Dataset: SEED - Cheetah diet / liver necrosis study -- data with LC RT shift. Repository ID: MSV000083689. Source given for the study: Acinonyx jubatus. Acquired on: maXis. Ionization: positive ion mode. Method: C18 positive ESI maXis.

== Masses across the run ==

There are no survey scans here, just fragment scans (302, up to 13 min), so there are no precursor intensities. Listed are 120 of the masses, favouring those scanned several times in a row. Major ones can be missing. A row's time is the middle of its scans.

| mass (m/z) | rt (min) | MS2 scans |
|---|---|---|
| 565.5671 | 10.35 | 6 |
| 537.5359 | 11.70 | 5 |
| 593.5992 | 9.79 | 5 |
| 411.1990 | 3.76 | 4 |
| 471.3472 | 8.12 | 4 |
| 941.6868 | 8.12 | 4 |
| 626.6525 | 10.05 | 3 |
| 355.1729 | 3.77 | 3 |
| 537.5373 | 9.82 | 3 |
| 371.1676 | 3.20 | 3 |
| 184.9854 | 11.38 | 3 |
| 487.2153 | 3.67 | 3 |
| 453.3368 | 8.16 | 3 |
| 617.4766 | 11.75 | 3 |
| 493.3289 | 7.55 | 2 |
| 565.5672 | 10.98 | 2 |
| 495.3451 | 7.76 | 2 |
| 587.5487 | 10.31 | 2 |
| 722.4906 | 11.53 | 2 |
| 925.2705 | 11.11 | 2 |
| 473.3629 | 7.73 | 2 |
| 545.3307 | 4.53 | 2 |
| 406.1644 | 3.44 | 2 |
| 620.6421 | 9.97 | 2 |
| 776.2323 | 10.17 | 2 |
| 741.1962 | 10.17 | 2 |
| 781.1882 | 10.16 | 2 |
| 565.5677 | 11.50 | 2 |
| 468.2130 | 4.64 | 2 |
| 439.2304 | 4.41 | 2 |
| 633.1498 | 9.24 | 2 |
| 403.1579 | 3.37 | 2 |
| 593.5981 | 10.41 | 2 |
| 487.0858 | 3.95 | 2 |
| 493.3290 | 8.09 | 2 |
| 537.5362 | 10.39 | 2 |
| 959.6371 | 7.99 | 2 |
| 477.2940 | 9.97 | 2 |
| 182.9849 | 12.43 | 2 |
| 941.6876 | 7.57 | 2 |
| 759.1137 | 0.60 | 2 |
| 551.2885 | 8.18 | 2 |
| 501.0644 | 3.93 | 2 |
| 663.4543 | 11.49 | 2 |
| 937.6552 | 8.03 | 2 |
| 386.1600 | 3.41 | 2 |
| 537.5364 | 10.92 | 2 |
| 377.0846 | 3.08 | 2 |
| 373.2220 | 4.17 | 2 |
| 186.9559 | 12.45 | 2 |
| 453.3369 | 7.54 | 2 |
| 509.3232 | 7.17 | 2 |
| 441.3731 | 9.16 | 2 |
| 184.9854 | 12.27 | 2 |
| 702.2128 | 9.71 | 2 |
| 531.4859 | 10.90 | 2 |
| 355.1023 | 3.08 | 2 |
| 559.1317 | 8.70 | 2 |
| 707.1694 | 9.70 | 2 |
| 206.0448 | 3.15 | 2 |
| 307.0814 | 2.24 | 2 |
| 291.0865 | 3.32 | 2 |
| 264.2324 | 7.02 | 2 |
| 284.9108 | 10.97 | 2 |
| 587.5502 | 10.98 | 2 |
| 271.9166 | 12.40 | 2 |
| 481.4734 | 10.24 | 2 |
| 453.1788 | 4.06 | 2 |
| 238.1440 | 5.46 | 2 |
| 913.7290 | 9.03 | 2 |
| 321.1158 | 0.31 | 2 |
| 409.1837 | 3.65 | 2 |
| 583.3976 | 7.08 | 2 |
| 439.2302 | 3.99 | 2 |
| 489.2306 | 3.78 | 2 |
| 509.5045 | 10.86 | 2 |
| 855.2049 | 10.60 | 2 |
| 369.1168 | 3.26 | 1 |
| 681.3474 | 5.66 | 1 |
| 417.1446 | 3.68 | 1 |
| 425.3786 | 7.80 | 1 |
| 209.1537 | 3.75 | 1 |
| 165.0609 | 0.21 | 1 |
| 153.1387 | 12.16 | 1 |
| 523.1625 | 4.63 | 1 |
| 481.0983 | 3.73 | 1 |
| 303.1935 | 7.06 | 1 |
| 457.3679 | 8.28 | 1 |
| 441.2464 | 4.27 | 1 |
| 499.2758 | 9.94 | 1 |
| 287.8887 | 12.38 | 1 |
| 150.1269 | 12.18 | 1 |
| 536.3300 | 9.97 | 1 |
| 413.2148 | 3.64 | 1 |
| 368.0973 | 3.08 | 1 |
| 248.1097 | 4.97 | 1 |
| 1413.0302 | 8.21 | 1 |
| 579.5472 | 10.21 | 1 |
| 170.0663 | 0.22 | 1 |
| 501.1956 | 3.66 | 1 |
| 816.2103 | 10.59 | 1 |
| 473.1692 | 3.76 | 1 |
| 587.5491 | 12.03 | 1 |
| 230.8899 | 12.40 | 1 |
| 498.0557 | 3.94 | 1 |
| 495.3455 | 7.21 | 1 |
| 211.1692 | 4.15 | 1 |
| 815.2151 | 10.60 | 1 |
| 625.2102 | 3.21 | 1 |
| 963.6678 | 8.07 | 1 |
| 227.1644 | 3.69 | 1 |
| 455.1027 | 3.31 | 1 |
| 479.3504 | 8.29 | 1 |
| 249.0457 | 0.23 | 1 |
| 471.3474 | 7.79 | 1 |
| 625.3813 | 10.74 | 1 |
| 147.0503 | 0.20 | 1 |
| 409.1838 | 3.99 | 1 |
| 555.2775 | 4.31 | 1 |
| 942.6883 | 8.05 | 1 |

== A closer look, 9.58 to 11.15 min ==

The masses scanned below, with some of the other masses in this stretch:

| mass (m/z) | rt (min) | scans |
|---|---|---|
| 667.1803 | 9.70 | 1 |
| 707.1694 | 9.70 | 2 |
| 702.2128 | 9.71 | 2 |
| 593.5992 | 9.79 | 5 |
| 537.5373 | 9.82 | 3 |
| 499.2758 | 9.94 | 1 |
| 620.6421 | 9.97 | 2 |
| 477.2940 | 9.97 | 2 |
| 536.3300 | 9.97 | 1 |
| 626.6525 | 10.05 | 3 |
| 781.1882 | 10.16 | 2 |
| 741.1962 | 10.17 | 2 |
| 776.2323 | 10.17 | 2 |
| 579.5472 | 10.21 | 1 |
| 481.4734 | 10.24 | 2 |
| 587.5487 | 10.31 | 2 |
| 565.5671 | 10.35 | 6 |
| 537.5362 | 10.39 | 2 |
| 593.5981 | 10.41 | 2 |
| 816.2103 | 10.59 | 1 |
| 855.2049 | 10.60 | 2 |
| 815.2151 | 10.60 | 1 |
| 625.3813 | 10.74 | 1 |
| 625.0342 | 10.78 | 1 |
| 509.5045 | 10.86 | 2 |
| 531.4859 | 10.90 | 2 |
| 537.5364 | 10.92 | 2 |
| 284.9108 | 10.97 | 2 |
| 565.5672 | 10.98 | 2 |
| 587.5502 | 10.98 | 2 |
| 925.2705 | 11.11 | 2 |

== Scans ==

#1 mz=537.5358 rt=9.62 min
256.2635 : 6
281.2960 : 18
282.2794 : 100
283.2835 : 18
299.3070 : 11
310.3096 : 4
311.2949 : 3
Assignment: [M+H]+ of C34H68N2O2; a weak lead is N-[2-(hexadecanoylamino)ethyl]hexadecanamide, CCCCCCCCCCCCCCCC(=O)NCCNC(=O)CCCCCCCCCCCCCCC or something close to it. Likely class: Fatty Acyls.
Peaks: 256.2635: C16H34NO+; 281.2960: C18H37N2+; 282.2794: C18H36NO+; 299.3070: C18H39N2O+; 310.3096: C20H40NO+

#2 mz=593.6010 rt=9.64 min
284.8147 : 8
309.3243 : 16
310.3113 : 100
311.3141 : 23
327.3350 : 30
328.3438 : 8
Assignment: Candidate ion formulas, none certain: C38H77N2O2+, score 0.21.

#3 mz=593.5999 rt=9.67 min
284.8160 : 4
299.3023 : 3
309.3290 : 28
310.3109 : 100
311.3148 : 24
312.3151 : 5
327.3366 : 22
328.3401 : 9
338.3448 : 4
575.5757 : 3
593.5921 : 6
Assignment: Best ion formula, uncertain: C38H77N2O2+. This spectrum alone may not be enough to confirm it.
Structure candidates for C38H76N2O2 [M+H]+, most likely first: CCCCCCCCCCCCCCCCCC(=O)NCCNC(=O)CCCCCCCCCCCCCCCCC (0.39); not listed (0.61)
Peaks: 310.3109: C20H40NO+; 327.3366: C20H43N2O+; 593.5921: C38H77N2O2+ (precursor)

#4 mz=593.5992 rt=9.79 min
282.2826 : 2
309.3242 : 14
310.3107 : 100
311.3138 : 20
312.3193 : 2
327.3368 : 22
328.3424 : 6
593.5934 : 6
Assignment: [M+H]+ of C38H76N2O2; probably CCCCCCCCCCCCCCCCCC(=O)NCCNC(=O)CCCCCCCCCCCCCCCCC or a near isomer.
Peaks: 310.3107: C20H40NO+; 327.3368: C20H43N2O+; 593.5934: C38H77N2O2+ (precursor)

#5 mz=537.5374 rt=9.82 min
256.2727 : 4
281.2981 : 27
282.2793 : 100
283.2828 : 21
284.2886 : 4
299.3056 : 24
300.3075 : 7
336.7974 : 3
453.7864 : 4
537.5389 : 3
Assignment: [M+H]+ of C34H68N2O2; a weak lead is N-[2-(hexadecanoylamino)ethyl]hexadecanamide, CCCCCCCCCCCCCCCC(=O)NCCNC(=O)CCCCCCCCCCCCCCC or something close to it. This scan alone may not settle the call.
Peaks: 282.2793: C18H36NO+; 299.3056: C18H39N2O+; 537.5389: C34H69N2O2+ (precursor)

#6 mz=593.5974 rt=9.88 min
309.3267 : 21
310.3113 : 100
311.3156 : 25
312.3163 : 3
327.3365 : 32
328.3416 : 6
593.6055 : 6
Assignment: [M+H]+ of C38H76N2O2; probably CCCCCCCCCCCCCCCCCC(=O)NCCNC(=O)CCCCCCCCCCCCCCCCC or a near isomer.
Peaks: 309.3267: C20H41N2+; 310.3113: C20H40NO+; 327.3365: C20H43N2O+

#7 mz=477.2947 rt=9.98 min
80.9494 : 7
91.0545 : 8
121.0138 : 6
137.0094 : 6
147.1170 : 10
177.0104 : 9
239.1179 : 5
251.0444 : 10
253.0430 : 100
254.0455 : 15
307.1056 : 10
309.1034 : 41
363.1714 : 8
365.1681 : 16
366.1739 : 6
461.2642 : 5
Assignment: Small ions: 147.1170 C11H15+, 91.0545 C7H7+.

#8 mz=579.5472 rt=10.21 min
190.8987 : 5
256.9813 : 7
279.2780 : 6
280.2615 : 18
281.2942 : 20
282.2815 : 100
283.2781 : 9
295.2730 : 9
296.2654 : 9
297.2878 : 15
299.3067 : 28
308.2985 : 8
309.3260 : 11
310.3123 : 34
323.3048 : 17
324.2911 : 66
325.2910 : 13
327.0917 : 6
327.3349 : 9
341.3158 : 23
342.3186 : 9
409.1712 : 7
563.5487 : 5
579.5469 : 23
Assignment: C36H71N2O3+; most likely C36H70N2O3 as [M+H]+. No structure assigned. This scan alone may not settle the call.
Structure candidates for C36H70N2O3 [M+H]+, most likely first: CCCCCCCCCCCCCCCC(=O)NCCN(C(C)=O)C(=O)CCCCCCCCCCCCCCC (in silico) (0.11); not listed (0.89)
Peaks: 279.2780: C18H35N2+; 281.2942: C18H37N2+; 295.2730: C18H35N2O+; 299.3067: C18H39N2O+; 309.3260: C20H41N2+; 310.3123: C20H40NO+; 323.3048: C20H39N2O+; 324.2911: C20H38NO2+; 341.3158: C20H41N2O2+; 579.5469: C36H71N2O3+ (precursor)

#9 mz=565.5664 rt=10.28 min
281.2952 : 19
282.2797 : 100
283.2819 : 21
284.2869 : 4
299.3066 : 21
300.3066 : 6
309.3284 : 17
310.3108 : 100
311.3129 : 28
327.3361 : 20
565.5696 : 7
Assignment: [M+H]+ of C36H72N2O2; probably N-[2-(hexadecanoylamino)ethyl]octadecanamide, CCCCCCCCCCCCCCCCCC(=O)NCCNC(=O)CCCCCCCCCCCCCCC or a near isomer. Likely class: Fatty Acyls.
Peaks: 281.2952: C18H37N2+; 282.2797: C18H36NO+; 299.3066: C18H39N2O+; 310.3108: C20H40NO+; 327.3361: C20H43N2O+; 565.5696: C36H73N2O2+ (precursor)

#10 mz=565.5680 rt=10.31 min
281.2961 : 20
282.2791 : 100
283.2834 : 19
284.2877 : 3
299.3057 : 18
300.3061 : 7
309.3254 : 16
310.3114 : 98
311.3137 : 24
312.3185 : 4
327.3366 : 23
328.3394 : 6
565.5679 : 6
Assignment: [M+H]+ of C36H72N2O2; probably N-[2-(hexadecanoylamino)ethyl]octadecanamide, CCCCCCCCCCCCCCCCCC(=O)NCCNC(=O)CCCCCCCCCCCCCCC or a near isomer.
Peaks: 281.2961: C18H37N2+; 282.2791: C18H36NO+; 299.3057: C18H39N2O+; 309.3254: C20H41N2+; 310.3114: C20H40NO+; 327.3366: C20H43N2O+; 565.5679: C36H73N2O2+ (precursor)

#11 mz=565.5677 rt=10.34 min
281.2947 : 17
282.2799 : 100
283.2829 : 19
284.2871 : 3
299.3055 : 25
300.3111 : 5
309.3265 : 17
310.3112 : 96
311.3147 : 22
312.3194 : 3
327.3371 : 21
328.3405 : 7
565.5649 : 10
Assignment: [M+H]+ of C36H72N2O2; probably N-[2-(hexadecanoylamino)ethyl]octadecanamide, CCCCCCCCCCCCCCCCCC(=O)NCCNC(=O)CCCCCCCCCCCCCCC or a near isomer.
Peaks: 281.2947: C18H37N2+; 282.2799: C18H36NO+; 299.3055: C18H39N2O+; 309.3265: C20H41N2+; 310.3112: C20H40NO+; 327.3371: C20H43N2O+; 565.5649: C36H73N2O2+ (precursor)

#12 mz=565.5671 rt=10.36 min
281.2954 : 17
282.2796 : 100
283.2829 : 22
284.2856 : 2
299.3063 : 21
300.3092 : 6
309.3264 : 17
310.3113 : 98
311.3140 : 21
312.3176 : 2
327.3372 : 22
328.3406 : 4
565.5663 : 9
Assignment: [M+H]+ of C36H72N2O2; probably N-[2-(hexadecanoylamino)ethyl]octadecanamide, CCCCCCCCCCCCCCCCCC(=O)NCCNC(=O)CCCCCCCCCCCCCCC or a near isomer. Likely class: Fatty Acyls.
Peaks: 281.2954: C18H37N2+; 282.2796: C18H36NO+; 299.3063: C18H39N2O+; 309.3264: C20H41N2+; 310.3113: C20H40NO+; 327.3372: C20H43N2O+; 565.5663: C36H73N2O2+ (precursor)

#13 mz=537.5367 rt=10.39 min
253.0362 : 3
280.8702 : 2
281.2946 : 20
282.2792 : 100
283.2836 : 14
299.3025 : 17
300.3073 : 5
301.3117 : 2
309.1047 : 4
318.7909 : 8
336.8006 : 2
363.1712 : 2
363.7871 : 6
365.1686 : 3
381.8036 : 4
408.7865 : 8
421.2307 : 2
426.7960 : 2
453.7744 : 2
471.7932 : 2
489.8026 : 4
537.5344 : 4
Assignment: [M+H]+ of C34H68N2O2; a weak lead is N-[2-(hexadecanoylamino)ethyl]hexadecanamide, CCCCCCCCCCCCCCCC(=O)NCCNC(=O)CCCCCCCCCCCCCCC or something close to it. This scan alone may not settle the call.
Peaks: 281.2946: C18H37N2+; 282.2792: C18H36NO+; 537.5344: C34H69N2O2+ (precursor)

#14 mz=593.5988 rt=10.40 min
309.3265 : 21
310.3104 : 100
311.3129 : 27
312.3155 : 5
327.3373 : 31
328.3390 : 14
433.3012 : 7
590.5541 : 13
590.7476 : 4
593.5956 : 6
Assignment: [M+H]+ of C38H76N2O2; probably CCCCCCCCCCCCCCCCCC(=O)NCCNC(=O)CCCCCCCCCCCCCCCCC or a near isomer.
Peaks: 309.3265: C20H41N2+; 310.3104: C20H40NO+; 327.3373: C20H43N2O+; 593.5956: C38H77N2O2+ (precursor)

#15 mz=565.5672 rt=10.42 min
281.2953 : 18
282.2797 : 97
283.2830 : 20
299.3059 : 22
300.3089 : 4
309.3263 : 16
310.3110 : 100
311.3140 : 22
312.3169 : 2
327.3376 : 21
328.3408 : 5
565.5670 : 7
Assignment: [M+H]+ of C36H72N2O2; probably N-[2-(hexadecanoylamino)ethyl]octadecanamide, CCCCCCCCCCCCCCCCCC(=O)NCCNC(=O)CCCCCCCCCCCCCCC or a near isomer. Likely class: Fatty Acyls.
Peaks: 281.2953: C18H37N2+; 282.2797: C18H36NO+; 299.3059: C18H39N2O+; 309.3263: C20H41N2+; 310.3110: C20H40NO+; 327.3376: C20H43N2O+; 565.5670: C36H73N2O2+ (precursor)

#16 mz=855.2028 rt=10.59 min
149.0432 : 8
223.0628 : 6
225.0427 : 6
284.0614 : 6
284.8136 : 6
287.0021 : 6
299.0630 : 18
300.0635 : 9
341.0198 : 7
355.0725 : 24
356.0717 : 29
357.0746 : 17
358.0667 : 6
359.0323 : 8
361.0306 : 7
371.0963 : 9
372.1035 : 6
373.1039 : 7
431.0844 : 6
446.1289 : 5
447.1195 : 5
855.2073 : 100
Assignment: Reads as siloxane background ion.

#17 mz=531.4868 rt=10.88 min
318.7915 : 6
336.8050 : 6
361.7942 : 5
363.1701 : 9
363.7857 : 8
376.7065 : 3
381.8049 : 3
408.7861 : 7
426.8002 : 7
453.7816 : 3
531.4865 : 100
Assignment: The ion is C32H64N2NaO2+. Another ion of the same compound would help confirm this.

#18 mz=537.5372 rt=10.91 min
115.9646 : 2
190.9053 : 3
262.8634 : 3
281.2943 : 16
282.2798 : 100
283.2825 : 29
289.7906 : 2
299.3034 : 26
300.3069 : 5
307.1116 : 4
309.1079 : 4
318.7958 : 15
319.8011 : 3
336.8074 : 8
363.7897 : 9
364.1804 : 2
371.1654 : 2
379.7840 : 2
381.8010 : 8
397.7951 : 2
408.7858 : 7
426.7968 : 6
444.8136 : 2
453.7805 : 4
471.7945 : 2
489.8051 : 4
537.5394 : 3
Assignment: C34H69N2O2+; most likely C34H68N2O2 as [M+H]+. No structure assigned. This scan alone may not settle the call.
Structure candidates for C34H68N2O2 [M+H]+, most likely first: N-[2-(hexadecanoylamino)ethyl]hexadecanamide, CCCCCCCCCCCCCCCC(=O)NCCNC(=O)CCCCCCCCCCCCCCC (0.17); 2-hexyl-N-[2-(2-hexyldecanoylamino)ethyl]decanamide, CCCCCCCCC(CCCCCC)C(=O)NCCNC(=O)C(CCCCCC)CCCCCCCC (0.03); not listed (0.80)
Peaks: 281.2943: C18H37N2+; 282.2798: C18H36NO+; 537.5394: C34H69N2O2+ (precursor)

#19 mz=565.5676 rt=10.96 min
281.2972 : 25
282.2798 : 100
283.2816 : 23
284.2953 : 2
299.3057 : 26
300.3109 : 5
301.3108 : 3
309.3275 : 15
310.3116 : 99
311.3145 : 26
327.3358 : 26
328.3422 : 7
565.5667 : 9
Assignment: [M+H]+ of C36H72N2O2; probably N-[2-(hexadecanoylamino)ethyl]octadecanamide, CCCCCCCCCCCCCCCCCC(=O)NCCNC(=O)CCCCCCCCCCCCCCC or a near isomer. Likely class: Fatty Acyls.
Peaks: 282.2798: C18H36NO+; 299.3057: C18H39N2O+; 309.3275: C20H41N2+; 310.3116: C20H40NO+; 327.3358: C20H43N2O+; 565.5667: C36H73N2O2+ (precursor)

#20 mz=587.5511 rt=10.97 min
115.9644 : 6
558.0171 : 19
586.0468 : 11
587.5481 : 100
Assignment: Appears at about the same time as scan 19, and the two masses fit one molecule, C36H72N2O2, as [M+H]+ there and [M+Na]+ here. So this ion is probably C36H72N2NaO2+.

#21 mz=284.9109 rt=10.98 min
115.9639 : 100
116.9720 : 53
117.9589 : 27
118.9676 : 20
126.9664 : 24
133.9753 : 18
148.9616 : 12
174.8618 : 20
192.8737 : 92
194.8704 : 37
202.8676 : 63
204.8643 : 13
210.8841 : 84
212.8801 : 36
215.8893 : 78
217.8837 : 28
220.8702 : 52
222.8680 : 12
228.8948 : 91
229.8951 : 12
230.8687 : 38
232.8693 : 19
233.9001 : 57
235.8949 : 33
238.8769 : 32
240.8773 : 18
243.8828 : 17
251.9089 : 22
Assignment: Reads as inorganic or metal-containing ion.

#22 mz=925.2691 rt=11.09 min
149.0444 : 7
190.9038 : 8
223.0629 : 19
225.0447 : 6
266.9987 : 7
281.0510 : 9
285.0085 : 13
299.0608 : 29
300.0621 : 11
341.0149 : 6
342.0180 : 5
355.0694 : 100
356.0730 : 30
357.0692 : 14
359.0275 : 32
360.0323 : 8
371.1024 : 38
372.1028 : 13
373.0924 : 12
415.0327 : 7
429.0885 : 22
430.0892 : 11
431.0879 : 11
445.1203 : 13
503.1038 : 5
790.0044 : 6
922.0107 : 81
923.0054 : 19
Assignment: Reads as siloxane background ion.

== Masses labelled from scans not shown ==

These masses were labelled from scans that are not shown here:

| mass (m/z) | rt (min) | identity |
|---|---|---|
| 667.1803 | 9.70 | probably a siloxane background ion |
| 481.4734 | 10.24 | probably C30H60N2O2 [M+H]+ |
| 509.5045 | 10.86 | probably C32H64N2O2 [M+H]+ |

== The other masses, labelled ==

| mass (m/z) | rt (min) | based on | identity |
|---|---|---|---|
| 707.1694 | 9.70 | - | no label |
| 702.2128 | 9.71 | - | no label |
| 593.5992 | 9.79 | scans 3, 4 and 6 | likely CCCCCCCCCCCCCCCCCC(=O)NCCNC(=O)CCCCCCCCCCCCCCCCC or an isomer, C38H76N2O2 [M+H]+, usually a lab contaminant |
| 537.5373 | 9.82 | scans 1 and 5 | tentatively N-[2-(hexadecanoylamino)ethyl]hexadecanamide or an isomer, C34H68N2O2 [M+H]+, usually a lab contaminant |
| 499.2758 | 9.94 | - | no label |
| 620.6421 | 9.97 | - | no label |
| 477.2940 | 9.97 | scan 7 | no label |
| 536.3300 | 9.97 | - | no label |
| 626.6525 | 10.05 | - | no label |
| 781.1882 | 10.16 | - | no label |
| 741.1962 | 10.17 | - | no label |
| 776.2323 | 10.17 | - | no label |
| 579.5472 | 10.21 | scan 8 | probably C36H70N2O3 [M+H]+ |
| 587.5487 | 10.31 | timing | probably [M+Na]+ of the molecule that gives 565.5671 (likely N-[2-(hexadecanoylamino)ethyl]octadecanamide or an isomer), usually a lab contaminant |
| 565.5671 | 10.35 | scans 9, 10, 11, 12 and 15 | likely N-[2-(hexadecanoylamino)ethyl]octadecanamide or an isomer, C36H72N2O2 [M+H]+, usually a lab contaminant |
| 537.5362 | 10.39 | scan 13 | tentatively N-[2-(hexadecanoylamino)ethyl]hexadecanamide or an isomer, C34H68N2O2 [M+H]+, usually a lab contaminant |
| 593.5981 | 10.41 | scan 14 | likely CCCCCCCCCCCCCCCCCC(=O)NCCNC(=O)CCCCCCCCCCCCCCCCC or an isomer, C38H76N2O2 [M+H]+, usually a lab contaminant |
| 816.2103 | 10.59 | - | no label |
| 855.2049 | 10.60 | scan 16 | probably a siloxane background ion |
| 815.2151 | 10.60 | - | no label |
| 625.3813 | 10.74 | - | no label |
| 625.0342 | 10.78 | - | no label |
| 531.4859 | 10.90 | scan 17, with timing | probably [M+Na]+ of the molecule that gives 509.5045 (C32H64N2O2) |
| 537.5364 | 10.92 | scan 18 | probably C34H68N2O2 [M+H]+ |
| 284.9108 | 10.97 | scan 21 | probably an inorganic or metal-containing ion |
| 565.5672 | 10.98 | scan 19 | likely N-[2-(hexadecanoylamino)ethyl]octadecanamide or an isomer, C36H72N2O2 [M+H]+, usually a lab contaminant |
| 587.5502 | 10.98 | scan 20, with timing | probably [M+Na]+ of the molecule that gives 565.5672 (likely N-[2-(hexadecanoylamino)ethyl]octadecanamide or an isomer), usually a lab contaminant |
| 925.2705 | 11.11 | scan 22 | probably a siloxane background ion |

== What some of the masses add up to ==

- At 10.35 min, 2 masses probably come from one molecule, likely N-[2-(hexadecanoylamino)ethyl]octadecanamide or an isomer (C36H72N2O2), usually a lab contaminant: 565.5671 [M+H]+ and 587.5487 [M+Na]+.
- At 10.86 min, 2 masses probably come from one molecule, C32H64N2O2: 509.5045 [M+H]+ and 531.4859 [M+Na]+.
- At 10.98 min, 2 masses probably come from one molecule, likely N-[2-(hexadecanoylamino)ethyl]octadecanamide or an isomer (C36H72N2O2), usually a lab contaminant: 565.5672 [M+H]+ and 587.5502 [M+Na]+.